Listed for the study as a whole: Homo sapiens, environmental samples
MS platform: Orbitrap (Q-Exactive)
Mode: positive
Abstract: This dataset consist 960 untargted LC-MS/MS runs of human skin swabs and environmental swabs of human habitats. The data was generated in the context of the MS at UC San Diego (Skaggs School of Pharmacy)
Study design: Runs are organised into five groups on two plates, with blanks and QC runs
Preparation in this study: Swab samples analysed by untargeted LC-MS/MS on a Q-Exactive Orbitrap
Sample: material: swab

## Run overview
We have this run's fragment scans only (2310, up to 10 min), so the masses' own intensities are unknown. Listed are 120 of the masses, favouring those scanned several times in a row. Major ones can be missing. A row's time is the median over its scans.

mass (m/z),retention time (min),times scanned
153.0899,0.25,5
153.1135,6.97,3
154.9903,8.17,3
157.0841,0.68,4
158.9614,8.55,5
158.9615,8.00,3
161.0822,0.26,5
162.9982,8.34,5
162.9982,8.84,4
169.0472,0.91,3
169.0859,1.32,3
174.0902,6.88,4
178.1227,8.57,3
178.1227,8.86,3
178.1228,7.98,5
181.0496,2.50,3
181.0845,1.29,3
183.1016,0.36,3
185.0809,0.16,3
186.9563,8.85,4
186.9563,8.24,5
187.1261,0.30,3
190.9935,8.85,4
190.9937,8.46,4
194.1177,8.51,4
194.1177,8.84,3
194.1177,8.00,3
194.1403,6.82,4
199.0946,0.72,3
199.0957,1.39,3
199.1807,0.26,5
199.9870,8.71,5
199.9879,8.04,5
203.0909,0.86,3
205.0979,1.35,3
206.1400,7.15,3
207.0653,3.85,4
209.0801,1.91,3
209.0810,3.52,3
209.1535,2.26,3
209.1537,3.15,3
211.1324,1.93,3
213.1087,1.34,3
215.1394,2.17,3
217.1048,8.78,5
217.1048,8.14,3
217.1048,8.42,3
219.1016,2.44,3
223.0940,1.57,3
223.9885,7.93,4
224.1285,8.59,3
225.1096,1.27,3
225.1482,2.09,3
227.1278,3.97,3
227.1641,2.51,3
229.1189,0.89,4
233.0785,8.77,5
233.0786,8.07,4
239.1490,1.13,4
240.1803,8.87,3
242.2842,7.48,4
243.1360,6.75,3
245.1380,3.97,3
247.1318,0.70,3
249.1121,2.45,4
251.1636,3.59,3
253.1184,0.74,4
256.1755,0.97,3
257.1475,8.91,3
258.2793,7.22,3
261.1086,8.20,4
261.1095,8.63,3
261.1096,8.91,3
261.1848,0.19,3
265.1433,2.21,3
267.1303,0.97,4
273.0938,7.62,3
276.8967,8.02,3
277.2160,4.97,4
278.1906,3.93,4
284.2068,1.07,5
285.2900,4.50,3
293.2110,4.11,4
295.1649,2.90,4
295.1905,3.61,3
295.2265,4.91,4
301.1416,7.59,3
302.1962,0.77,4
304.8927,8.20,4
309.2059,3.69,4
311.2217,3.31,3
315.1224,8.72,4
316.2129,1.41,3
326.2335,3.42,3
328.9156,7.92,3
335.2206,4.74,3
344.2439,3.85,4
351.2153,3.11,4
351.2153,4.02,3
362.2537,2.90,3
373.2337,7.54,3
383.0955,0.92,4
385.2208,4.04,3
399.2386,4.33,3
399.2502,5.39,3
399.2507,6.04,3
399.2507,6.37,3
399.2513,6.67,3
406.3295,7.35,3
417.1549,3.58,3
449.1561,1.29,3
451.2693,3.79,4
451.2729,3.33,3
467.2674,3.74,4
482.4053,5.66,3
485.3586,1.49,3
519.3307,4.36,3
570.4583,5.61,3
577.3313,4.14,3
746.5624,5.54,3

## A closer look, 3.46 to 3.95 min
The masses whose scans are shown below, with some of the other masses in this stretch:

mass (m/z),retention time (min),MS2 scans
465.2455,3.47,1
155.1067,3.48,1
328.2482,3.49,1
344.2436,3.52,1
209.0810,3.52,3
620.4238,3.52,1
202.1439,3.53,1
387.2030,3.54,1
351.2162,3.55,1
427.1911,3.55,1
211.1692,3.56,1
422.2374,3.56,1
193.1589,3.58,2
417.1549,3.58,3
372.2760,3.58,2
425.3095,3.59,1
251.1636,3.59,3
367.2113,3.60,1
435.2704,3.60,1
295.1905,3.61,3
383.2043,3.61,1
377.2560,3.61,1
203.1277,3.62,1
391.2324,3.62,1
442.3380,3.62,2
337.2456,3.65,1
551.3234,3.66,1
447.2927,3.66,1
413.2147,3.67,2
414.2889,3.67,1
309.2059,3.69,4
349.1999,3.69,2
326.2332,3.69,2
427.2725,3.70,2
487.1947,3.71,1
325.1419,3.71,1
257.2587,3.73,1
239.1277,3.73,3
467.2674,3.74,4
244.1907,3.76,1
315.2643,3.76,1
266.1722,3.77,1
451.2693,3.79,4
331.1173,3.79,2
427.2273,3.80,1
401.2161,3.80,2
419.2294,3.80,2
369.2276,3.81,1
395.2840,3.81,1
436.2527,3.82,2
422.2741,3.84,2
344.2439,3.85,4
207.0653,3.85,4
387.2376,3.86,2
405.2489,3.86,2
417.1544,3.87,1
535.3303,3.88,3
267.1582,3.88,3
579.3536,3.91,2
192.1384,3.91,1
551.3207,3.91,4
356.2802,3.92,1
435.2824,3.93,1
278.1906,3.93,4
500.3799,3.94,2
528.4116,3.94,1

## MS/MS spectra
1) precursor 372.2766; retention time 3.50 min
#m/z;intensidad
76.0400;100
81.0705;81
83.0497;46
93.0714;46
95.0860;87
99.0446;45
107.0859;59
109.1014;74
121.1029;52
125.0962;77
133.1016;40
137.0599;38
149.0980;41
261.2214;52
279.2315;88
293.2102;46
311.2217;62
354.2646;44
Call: Tentative composition C20H38NO5+. Confidence 0.72.
Peaks: 76.0400 C2H6NO2+ | 81.0705 C6H9+ | 83.0497 C5H7O+ | 95.0860 C7H11+ | 99.0446 C5H7O2+ | 107.0859 C8H11+ | 109.1014 C8H13+ | 133.1016 C10H13+ | 137.0599 C8H9O2+ | 261.2214 C18H29O+ | 279.2315 C18H31O2+ (loss of C2H7NO3) | 311.2217 C18H31O4+ (loss of C2H7NO) | 354.2646 C20H36NO4+ (loss of H2O)

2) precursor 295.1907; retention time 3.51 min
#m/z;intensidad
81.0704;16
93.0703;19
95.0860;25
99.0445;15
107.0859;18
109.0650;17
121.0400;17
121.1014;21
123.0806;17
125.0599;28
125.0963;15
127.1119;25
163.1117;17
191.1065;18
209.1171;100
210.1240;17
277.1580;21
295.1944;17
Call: Likely formula C17H26O4 ([M+H]+, ion C17H27O4+). Confidence 0.89.
Peaks: 81.0704 C6H9+ | 93.0703 C7H9+ | 95.0860 C7H11+ | 99.0445 C5H7O2+ (loss of C12H20O2) | 107.0859 C8H11+ (loss of C9H16O4) | 109.0650 C7H9O+ (loss of C10H18O3) | 121.1014 C9H13+ (loss of C8H14O4) | 125.0599 C7H9O2+ (loss of C10H18O2) | 127.1119 C8H15O+ (loss of C9H12O3) | 163.1117 C11H15O+ (loss of C6H12O3) | 191.1065 C12H15O2+ (loss of C5H12O2) | 209.1171 C12H17O3+ (loss of C5H10O) | 295.1944 C17H27O4+ precursor

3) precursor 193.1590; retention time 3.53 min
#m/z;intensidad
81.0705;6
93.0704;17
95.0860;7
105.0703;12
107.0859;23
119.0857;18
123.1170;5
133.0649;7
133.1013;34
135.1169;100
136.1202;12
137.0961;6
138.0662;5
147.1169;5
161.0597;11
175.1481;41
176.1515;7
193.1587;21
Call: Likely formula C13H20O ([M+H]+, ion C13H21O+). Confidence 0.80.
Candidates for C13H20O [M+H]+, with the chance of each: Ionone, CC(=O)C=CC1C(C)=CCCC1(C)C, p=10% | 1-(3-methyl-6-prop-1-en-2-ylcyclohex-2-en-1-yl)propan-2-one, C=C(C)C1CCC(C)=CC1CC(C)=O, p=5% | pseudoionone, CC(=O)C=CC=C(C)CCC=C(C)C, p=4% | not listed, p=81%
Peaks: 81.0705 C6H9+ (loss of C7H12O) | 93.0704 C7H9+ (loss of C6H12O) | 95.0860 C7H11+ (loss of C6H10O) | 105.0703 C8H9+ (loss of C5H12O) | 107.0859 C8H11+ (loss of C5H10O) | 119.0857 C9H11+ (loss of C4H10O) | 123.1170 C9H15+ (loss of C4H6O) | 133.1013 C10H13+ (loss of C3H8O) | 135.1169 C10H15+ (loss of C3H6O) | 137.0961 C9H13O+ (loss of C4H8) | 147.1169 C11H15+ (loss of C2H6O) | 175.1481 C13H19+ (loss of H2O) | 193.1587 C13H21O+ precursor

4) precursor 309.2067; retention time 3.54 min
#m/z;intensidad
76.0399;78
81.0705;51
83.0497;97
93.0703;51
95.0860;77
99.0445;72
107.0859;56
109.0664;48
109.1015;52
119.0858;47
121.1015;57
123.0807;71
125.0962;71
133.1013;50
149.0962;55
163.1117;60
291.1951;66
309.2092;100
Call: Fragments with one fitting formula: 149.0962 C10H13O+, 133.1013 C10H13+, 121.1015 C9H13+, 119.0858 C9H11+, 109.1015 C8H13+, 107.0859 C8H11+, 99.0445 C5H7O2+, 95.0860 C7H11+, 93.0703 C7H9+, 83.0497 C5H7O+, 81.0705 C6H9+, 76.0399 C2H6NO2+. Formula: undetermined. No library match.

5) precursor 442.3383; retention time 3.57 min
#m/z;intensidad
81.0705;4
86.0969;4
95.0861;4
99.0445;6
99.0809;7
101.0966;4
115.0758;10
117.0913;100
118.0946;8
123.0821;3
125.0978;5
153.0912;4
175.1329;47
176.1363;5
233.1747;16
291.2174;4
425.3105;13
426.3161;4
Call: Likely PPG (7), CC(O)COC(C)COC(C)COC(C)COC(C)COC(C)COC(C)CO or a close isomer (C21H44O8, [M+NH4]+). Confidence 0.81. Likely class: Organooxygen compounds.
Candidates for C21H44O8 [M+NH4]+, with the chance of each: PPG (7), CC(O)COC(C)COC(C)COC(C)COC(C)COC(C)COC(C)CO, p=44% | OCCCOCCCOCCCOCCCOCCCOCCCOCCCO, p=10% | CC(O)COCC(C)OCC(C)OCC(C)OCC(C)OCC(C)OCC(C)O, p=7% | not listed, p=39%
Peaks: 81.0705 C6H9+ | 99.0445 C5H7O2+ | 99.0809 C6H11O+ | 115.0758 C6H11O2+ | 117.0913 C6H13O2+ | 175.1329 C9H19O3+ | 233.1747 C12H25O4+ | 425.3105 C21H45O8+ (loss of NH3)

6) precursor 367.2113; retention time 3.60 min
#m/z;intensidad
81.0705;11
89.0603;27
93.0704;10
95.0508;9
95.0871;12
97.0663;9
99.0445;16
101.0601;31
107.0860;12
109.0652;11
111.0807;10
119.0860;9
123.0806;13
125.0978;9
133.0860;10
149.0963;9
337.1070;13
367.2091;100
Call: Formula candidates: C20H31O6+ 0.83. Under C20H31O6+: fragment formulas: 149.0963 C10H13O+, 133.0860 C6H13O3+, 119.0860 C9H11+, 111.0807 C7H11O+, 109.0652 C7H9O+, 107.0860 C8H11+, 101.0601 C5H9O2+, 99.0445 C5H7O2+, 93.0704 C7H9+, 89.0603 C4H9O2+, 81.0705 C6H9+. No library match.

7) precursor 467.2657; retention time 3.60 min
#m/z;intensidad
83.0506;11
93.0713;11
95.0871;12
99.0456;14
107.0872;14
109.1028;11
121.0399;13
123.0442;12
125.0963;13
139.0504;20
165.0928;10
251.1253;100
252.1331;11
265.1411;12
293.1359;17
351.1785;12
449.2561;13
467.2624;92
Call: Tentative composition C25H39O8+. This scan alone may not settle the call. Much of the strong signal is not assigned to this ion.

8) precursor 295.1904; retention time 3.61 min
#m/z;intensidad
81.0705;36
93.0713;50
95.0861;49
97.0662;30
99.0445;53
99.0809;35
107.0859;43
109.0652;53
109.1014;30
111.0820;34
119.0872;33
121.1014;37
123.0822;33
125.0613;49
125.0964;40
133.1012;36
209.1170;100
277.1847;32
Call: Likely formula C17H26O4 ([M+H]+, ion C17H27O4+). Confidence 0.86.
Peaks: 81.0705 C6H9+ | 95.0861 C7H11+ | 99.0445 C5H7O2+ (loss of C12H20O2) | 99.0809 C6H11O+ (loss of C11H16O3) | 107.0859 C8H11+ (loss of C9H16O4) | 109.0652 C7H9O+ (loss of C10H18O3) | 109.1014 C8H13+ (loss of C9H14O4) | 121.1014 C9H13+ (loss of C8H14O4) | 133.1012 C10H13+ (loss of C7H14O4) | 209.1170 C12H17O3+ (loss of C5H10O)

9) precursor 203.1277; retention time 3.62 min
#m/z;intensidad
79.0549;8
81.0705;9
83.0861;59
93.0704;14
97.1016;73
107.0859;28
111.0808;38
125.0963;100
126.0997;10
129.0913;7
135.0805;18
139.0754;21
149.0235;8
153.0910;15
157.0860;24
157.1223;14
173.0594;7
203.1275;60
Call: The ion is C10H19O4+. Confidence 1.00.
Peaks: 79.0549 C6H7+ | 81.0705 C6H9+ (loss of C4H10O4) | 83.0861 C6H11+ (loss of C4H8O4) | 93.0704 C7H9+ | 97.1016 C7H13+ (loss of C3H6O4) | 107.0859 C8H11+ | 111.0808 C7H11O+ (loss of C3H8O3) | 129.0913 C7H13O2+ (loss of C3H6O2) | 135.0805 C9H11O+ | 139.0754 C8H11O2+ | 153.0910 C9H13O2+ | 157.0860 C8H13O3+ (loss of C2H6O) | 157.1223 C9H17O2+ (loss of CH2O2) | 203.1275 C10H19O4+ precursor

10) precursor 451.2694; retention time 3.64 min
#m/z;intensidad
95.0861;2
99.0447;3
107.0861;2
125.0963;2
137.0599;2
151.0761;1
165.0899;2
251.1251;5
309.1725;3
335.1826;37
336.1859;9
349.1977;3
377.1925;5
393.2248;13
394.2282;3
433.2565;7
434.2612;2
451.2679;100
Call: Fragments with one fitting formula: 107.0861 C8H11+, 99.0447 C5H7O2+, 95.0861 C7H11+. Formula: undetermined. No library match.

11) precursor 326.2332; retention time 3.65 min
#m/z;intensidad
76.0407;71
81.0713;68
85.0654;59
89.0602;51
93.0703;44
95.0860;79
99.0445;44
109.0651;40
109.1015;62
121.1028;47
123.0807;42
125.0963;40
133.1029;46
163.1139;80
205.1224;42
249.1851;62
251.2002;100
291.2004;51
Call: The ion is C18H32NO4+. This scan alone may not settle the call. Confidence 0.95.
Peaks: 85.0654 C5H9O+ | 93.0703 C7H9+ | 95.0860 C7H11+ | 99.0445 C5H7O2+ | 109.0651 C7H9O+ | 109.1015 C8H13+ | 249.1851 C16H25O2+ (loss of C2H7NO2) | 251.2002 C16H27O2+ (loss of C2H5NO2)

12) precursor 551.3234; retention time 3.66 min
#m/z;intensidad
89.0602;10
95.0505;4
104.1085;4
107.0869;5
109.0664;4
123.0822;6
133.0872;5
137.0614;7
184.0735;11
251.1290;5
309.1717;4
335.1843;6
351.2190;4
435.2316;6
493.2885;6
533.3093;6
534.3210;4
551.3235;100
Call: Fragments with one fitting formula: 89.0602 C4H9O2+. Often a marker: 89.0602 (polyethylene glycol unit); isomers are possible. Formula: undetermined. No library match.

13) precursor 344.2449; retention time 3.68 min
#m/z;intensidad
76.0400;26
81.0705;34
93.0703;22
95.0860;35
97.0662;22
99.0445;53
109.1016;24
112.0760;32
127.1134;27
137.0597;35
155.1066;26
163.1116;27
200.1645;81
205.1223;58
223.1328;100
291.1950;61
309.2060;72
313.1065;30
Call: Tentative composition C18H34NO5+. This scan alone may not settle the call. Confidence 0.81.
Peaks: 81.0705 C6H9+ | 93.0703 C7H9+ | 95.0860 C7H11+ | 99.0445 C5H7O2+ | 109.1016 C8H13+ | 137.0597 C8H9O2+ | 155.1066 C9H15O2+ (loss of C9H19NO3) | 163.1116 C11H15O+ | 200.1645 C11H22NO2+ (loss of C7H12O3) | 291.1950 C18H27O3+ (loss of 2 H2O + NH3) | 309.2060 C18H29O4+ (loss of H2O + NH3)

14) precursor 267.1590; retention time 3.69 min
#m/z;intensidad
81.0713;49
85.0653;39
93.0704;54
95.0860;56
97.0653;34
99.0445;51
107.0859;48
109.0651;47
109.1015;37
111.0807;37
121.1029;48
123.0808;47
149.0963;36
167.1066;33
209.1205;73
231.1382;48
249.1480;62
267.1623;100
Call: Neutral losses: H2O to 249.1480, 2 H2O to 231.1382. Fragments with one fitting formula: 149.0963 C10H13O+, 111.0807 C7H11O+, 109.1015 C8H13+, 109.0651 C7H9O+, 107.0859 C8H11+, 99.0445 C5H7O2+, 97.0653 C6H9O+, 95.0860 C7H11+, 93.0704 C7H9+, 85.0653 C5H9O+. Formula: undetermined. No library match.

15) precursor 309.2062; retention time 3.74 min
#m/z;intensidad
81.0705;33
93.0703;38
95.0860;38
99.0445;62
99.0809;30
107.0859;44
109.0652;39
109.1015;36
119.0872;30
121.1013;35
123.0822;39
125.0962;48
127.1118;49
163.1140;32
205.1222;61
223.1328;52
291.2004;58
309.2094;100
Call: Fragments with one fitting formula: 127.1118 C8H15O+, 121.1013 C9H13+, 109.1015 C8H13+, 109.0652 C7H9O+, 107.0859 C8H11+, 99.0809 C6H11O+, 99.0445 C5H7O2+, 95.0860 C7H11+, 93.0703 C7H9+, 81.0705 C6H9+. Formula: undetermined. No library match.

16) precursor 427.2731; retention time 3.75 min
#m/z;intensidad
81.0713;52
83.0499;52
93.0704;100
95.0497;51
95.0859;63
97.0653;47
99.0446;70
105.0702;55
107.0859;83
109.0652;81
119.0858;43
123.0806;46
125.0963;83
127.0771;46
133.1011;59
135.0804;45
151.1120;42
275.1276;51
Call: Fragments with one fitting formula: 151.1120 C10H15O+, 133.1011 C10H13+, 119.0858 C9H11+, 109.0652 C7H9O+, 107.0859 C8H11+, 105.0702 C8H9+, 99.0446 C5H7O2+, 97.0653 C6H9O+, 95.0859 C7H11+, 95.0497 C6H7O+, 93.0704 C7H9+, 83.0499 C5H7O+. Formula: undetermined. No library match.

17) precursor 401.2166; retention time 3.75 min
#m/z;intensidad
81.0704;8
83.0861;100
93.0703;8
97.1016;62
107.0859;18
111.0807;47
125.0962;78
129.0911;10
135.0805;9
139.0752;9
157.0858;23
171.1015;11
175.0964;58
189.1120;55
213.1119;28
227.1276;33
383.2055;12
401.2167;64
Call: Tentative composition C20H33O8+. Confidence 0.70.
Peaks: 81.0704 C6H9+ | 83.0861 C6H11+ | 93.0703 C7H9+ | 97.1016 C7H13+ | 107.0859 C8H11+ | 111.0807 C7H11O+ | 129.0911 C7H13O2+ | 135.0805 C9H11O+ | 139.0752 C8H11O2+ | 157.0858 C8H13O3+ | 171.1015 C9H15O3+ | 175.0964 C8H15O4+ | 189.1120 C9H17O4+ | 213.1119 C11H17O4+ (loss of C9H16O4) | 227.1276 C12H19O4+ (loss of C8H14O4) | 401.2167 C20H33O8+ precursor

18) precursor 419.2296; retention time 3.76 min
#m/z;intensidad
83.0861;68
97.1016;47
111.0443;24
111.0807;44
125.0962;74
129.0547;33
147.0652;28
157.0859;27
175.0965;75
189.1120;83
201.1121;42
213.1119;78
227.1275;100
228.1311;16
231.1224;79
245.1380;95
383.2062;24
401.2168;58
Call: Likely magnesium adduct ion: MgC17H36N4O4Cl+. Confidence 0.58.

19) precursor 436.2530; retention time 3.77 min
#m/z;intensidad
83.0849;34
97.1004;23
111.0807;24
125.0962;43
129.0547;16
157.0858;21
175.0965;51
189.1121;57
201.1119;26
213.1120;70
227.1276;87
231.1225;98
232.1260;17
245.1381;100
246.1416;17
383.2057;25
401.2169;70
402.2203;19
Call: Tentative composition C20H38NO9+.
Peaks: 83.0849 C6H11+ | 97.1004 C7H13+ | 111.0807 C7H11O+ | 129.0547 C6H9O3+ | 157.0858 C8H13O3+ | 175.0965 C8H15O4+ | 189.1121 C9H17O4+ | 201.1119 C10H17O4+ | 213.1120 C11H17O4+ | 227.1276 C12H19O4+ | 231.1225 C11H19O5+ | 245.1381 C12H21O5+ (loss of C8H17NO4) | 383.2057 C20H31O7+ (loss of 2 H2O + NH3) | 401.2169 C20H33O8+ (loss of H2O + NH3)

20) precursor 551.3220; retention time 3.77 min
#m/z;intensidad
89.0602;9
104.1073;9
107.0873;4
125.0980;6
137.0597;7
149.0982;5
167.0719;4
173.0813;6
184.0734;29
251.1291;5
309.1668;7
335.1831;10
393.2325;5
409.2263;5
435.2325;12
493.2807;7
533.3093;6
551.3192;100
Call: Fragments with one fitting formula: 104.1073 C5H14NO+, 89.0602 C4H9O2+. Often a marker: 104.1073 (choline), 89.0602 (polyethylene glycol unit); isomers are possible. Formula: undetermined. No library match.

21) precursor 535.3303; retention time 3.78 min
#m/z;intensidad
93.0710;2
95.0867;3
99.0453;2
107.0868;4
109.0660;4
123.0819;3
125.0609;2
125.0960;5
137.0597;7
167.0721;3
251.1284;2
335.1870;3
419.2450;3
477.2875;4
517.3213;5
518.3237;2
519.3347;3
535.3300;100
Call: Neutral losses: H2O to 517.3213. Formula: undetermined. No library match.

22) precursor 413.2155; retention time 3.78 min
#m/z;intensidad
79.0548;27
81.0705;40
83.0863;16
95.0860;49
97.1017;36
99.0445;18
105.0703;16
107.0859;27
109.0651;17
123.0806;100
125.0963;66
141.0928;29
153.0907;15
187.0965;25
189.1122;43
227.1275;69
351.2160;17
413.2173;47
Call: Fragments with one fitting formula: 109.0651 C7H9O+, 107.0859 C8H11+, 105.0703 C8H9+, 99.0445 C5H7O2+, 97.1017 C7H13+, 95.0860 C7H11+, 83.0863 C6H11+, 81.0705 C6H9+, 79.0548 C6H7+. Formula candidates: C21H33O8+ 0.28; C19H34NaO8+ 0.10. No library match.

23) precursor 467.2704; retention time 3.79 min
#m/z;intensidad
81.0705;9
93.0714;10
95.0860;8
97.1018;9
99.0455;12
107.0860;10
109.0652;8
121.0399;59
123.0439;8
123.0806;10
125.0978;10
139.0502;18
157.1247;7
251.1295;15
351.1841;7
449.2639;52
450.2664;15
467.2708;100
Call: Fragments with one fitting formula: 139.0502 C6H7N2O2+, 109.0652 C7H9O+, 107.0860 C8H11+, 97.1018 C7H13+, 95.0860 C7H11+, 81.0705 C6H9+. Formula: undetermined. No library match.

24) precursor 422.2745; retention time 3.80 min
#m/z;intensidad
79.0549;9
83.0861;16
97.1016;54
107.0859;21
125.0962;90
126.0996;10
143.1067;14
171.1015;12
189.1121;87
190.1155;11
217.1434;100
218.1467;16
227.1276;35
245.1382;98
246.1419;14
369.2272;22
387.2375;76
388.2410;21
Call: Tentative composition C20H40NO8+.
Peaks: 79.0549 C6H7+ | 83.0861 C6H11+ | 97.1016 C7H13+ | 107.0859 C8H11+ | 143.1067 C8H15O2+ | 171.1015 C9H15O3+ | 189.1121 C9H17O4+ | 217.1434 C11H21O4+ | 227.1276 C12H19O4+ | 245.1382 C12H21O5+ (loss of C8H19NO3) | 369.2272 C20H33O6+ (loss of 2 H2O + NH3) | 387.2375 C20H35O7+ (loss of H2O + NH3)

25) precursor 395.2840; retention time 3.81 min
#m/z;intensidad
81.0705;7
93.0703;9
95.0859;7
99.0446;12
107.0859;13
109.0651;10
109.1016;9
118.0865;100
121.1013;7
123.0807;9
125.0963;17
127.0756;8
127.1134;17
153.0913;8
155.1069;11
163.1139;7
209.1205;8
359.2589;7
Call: Fragments with one fitting formula: 155.1069 C9H15O2+, 127.0756 C7H11O2+, 121.1013 C9H13+, 118.0865 C5H12NO2+, 109.1016 C8H13+, 109.0651 C7H9O+, 107.0859 C8H11+, 99.0446 C5H7O2+, 95.0859 C7H11+, 93.0703 C7H9+, 81.0705 C6H9+. Formula: undetermined. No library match.

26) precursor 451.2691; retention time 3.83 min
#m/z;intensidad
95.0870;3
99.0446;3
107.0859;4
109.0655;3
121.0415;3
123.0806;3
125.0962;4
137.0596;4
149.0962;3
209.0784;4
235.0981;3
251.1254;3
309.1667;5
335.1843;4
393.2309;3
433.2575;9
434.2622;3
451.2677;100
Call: Fragments with one fitting formula: 149.0962 C10H13O+, 109.0655 C7H9O+, 107.0859 C8H11+, 99.0446 C5H7O2+. Formula: undetermined. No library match.

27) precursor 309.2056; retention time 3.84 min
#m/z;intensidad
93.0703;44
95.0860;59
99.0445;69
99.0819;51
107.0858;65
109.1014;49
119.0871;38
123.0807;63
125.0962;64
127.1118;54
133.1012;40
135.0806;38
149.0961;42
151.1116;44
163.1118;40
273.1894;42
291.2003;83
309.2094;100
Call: Fragments with one fitting formula: 135.0806 C9H11O+, 133.1012 C10H13+, 127.1118 C8H15O+, 109.1014 C8H13+, 107.0858 C8H11+, 99.0445 C5H7O2+, 95.0860 C7H11+, 93.0703 C7H9+. Formula: undetermined. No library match.

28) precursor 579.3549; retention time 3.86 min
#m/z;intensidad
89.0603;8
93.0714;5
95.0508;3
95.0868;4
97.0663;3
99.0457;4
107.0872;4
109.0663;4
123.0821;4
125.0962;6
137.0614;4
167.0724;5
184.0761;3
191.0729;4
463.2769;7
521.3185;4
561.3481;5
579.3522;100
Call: Fragments with one fitting formula: 89.0603 C4H9O2+. Often a marker: 89.0603 (polyethylene glycol unit); isomers are possible. Formula: undetermined. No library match.

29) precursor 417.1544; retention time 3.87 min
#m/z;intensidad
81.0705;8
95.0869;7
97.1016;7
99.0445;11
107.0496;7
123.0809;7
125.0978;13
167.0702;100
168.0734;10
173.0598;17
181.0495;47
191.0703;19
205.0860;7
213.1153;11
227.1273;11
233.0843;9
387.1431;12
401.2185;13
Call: Likely formula C22H24O8 ([M+H]+, ion C22H25O8+). Confidence 0.78.
Candidates, with the chance of each: COc1cc(C2OCC3C(c4cc(OC)c5c(c4)OCO5)OCC23)cc(OC)c1O as [M+H]+, p=7% | COc1cc(C2OCC3C(c4cc(OC)c(O)c(OC)c4)OCC23)cc(C=O)c1O as [M+H]+, p=4% | Ciwujiatone, COc1cc(C(=O)C2COC(c3cc(OC)c(O)c(OC)c3)C2CO)cc(OC)c1O as [M+H-H2O]+, p=4% | 1-Acetoxypinoresinol, COc1cc(C2OCC3(OC(C)=O)C(c4ccc(O)c(OC)c4)OCC23)ccc1O as [M+H]+, p=4% | not listed, p=81%
Peaks: 81.0705 C6H9+ | 97.1016 C7H13+ | 99.0445 C5H7O2+ | 107.0496 C7H7O+ | 167.0702 C9H11O3+ | 173.0598 C11H9O2+ | 181.0495 C9H9O4+ | 191.0703 C11H11O3+ | 205.0860 C12H13O3+ | 227.1273 C12H19O4+ (loss of C10H6O4) | 387.1431 C21H23O7+ (loss of CH2O)

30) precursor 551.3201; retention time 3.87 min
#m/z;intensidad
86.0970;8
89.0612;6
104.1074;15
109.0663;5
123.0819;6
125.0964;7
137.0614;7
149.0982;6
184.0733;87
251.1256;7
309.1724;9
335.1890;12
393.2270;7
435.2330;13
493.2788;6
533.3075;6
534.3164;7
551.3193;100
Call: Fragments with one fitting formula: 104.1074 C5H14NO+, 86.0970 C5H12N+. Often a marker: 104.1074 (choline); isomers are possible. Formula: undetermined. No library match.

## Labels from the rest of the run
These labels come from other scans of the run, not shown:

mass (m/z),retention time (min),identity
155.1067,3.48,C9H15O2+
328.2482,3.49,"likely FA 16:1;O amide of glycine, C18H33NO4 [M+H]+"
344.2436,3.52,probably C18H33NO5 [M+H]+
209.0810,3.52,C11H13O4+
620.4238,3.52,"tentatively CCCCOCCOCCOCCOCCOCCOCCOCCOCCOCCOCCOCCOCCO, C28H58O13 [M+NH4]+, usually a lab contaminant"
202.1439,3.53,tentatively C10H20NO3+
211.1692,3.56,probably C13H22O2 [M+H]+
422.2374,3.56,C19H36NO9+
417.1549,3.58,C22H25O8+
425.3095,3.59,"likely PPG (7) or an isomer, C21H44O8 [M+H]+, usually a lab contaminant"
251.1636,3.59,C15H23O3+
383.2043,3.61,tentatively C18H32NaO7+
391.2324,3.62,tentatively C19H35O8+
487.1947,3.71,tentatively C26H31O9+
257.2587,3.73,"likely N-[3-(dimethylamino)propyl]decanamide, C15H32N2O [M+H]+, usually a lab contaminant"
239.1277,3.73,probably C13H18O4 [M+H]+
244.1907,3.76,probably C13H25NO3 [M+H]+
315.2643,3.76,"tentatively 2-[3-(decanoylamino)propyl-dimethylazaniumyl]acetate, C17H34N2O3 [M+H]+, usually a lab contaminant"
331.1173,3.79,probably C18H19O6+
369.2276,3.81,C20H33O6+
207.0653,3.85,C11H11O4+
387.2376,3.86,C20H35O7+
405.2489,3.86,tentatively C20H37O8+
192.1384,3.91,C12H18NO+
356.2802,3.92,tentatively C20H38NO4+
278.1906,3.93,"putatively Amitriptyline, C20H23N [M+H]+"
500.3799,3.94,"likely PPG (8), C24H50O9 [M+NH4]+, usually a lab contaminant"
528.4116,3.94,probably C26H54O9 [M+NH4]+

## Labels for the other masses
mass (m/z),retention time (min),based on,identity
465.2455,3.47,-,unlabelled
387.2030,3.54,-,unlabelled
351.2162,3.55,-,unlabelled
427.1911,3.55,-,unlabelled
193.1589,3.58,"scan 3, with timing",probably [M+H-H2O]+ of the molecule that gives 211.1692 (C13H22O2)
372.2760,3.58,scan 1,tentatively C20H38NO5+
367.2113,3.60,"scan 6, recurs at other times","unlabelled (perhaps background, or a peak's tail)"
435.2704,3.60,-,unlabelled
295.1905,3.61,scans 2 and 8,probably C17H26O4 [M+H]+
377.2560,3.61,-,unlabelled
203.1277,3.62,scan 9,C10H19O4+
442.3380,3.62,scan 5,"likely PPG (7) or an isomer, C21H44O8 [M+NH4]+, usually a lab contaminant"
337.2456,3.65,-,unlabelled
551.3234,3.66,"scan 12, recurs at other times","unlabelled (perhaps background, or a peak's tail)"
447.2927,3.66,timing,"probably [M+Na]+ of the molecule that gives 442.3380 (likely PPG (7) or an isomer), usually a lab contaminant"
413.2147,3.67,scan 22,unlabelled
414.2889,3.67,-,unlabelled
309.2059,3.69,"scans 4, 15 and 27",unlabelled
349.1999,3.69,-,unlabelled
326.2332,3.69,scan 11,probably C18H32NO4+
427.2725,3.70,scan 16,unlabelled
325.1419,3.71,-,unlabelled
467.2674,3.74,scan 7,tentatively C25H39O8+ (the spectrum may be mixed)
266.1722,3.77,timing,probably [M+Na]+ of the molecule that gives 244.1907 (C13H25NO3)
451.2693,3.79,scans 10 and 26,unlabelled
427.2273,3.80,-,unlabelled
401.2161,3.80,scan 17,tentatively C20H33O8+
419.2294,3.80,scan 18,probably a magnesium adduct ion
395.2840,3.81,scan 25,unlabelled
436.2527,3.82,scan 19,tentatively C20H38NO9+
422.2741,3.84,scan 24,tentatively C20H40NO8+
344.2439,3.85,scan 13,tentatively C18H34NO5+
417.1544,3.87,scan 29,probably C22H24O8 [M+H]+
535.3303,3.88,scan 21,unlabelled
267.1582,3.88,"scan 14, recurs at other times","unlabelled (perhaps background, or a peak's tail)"
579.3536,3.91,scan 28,unlabelled
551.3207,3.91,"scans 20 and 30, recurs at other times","unlabelled (perhaps background, or a peak's tail)"
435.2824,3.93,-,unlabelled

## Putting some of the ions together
- At 3.56 min, 2 masses probably come from one molecule, C13H22O2: 211.1692 [M+H]+ and 193.1589 [M+H-H2O]+.
- At 3.62 min, 2 masses probably come from one molecule, likely PPG (7) or an isomer (C21H44O8), usually a lab contaminant: 442.3380 [M+NH4]+ and 447.2927 [M+Na]+.
- At 3.76 min, 2 masses probably come from one molecule, C13H25NO3: 244.1907 [M+H]+ and 266.1722 [M+Na]+.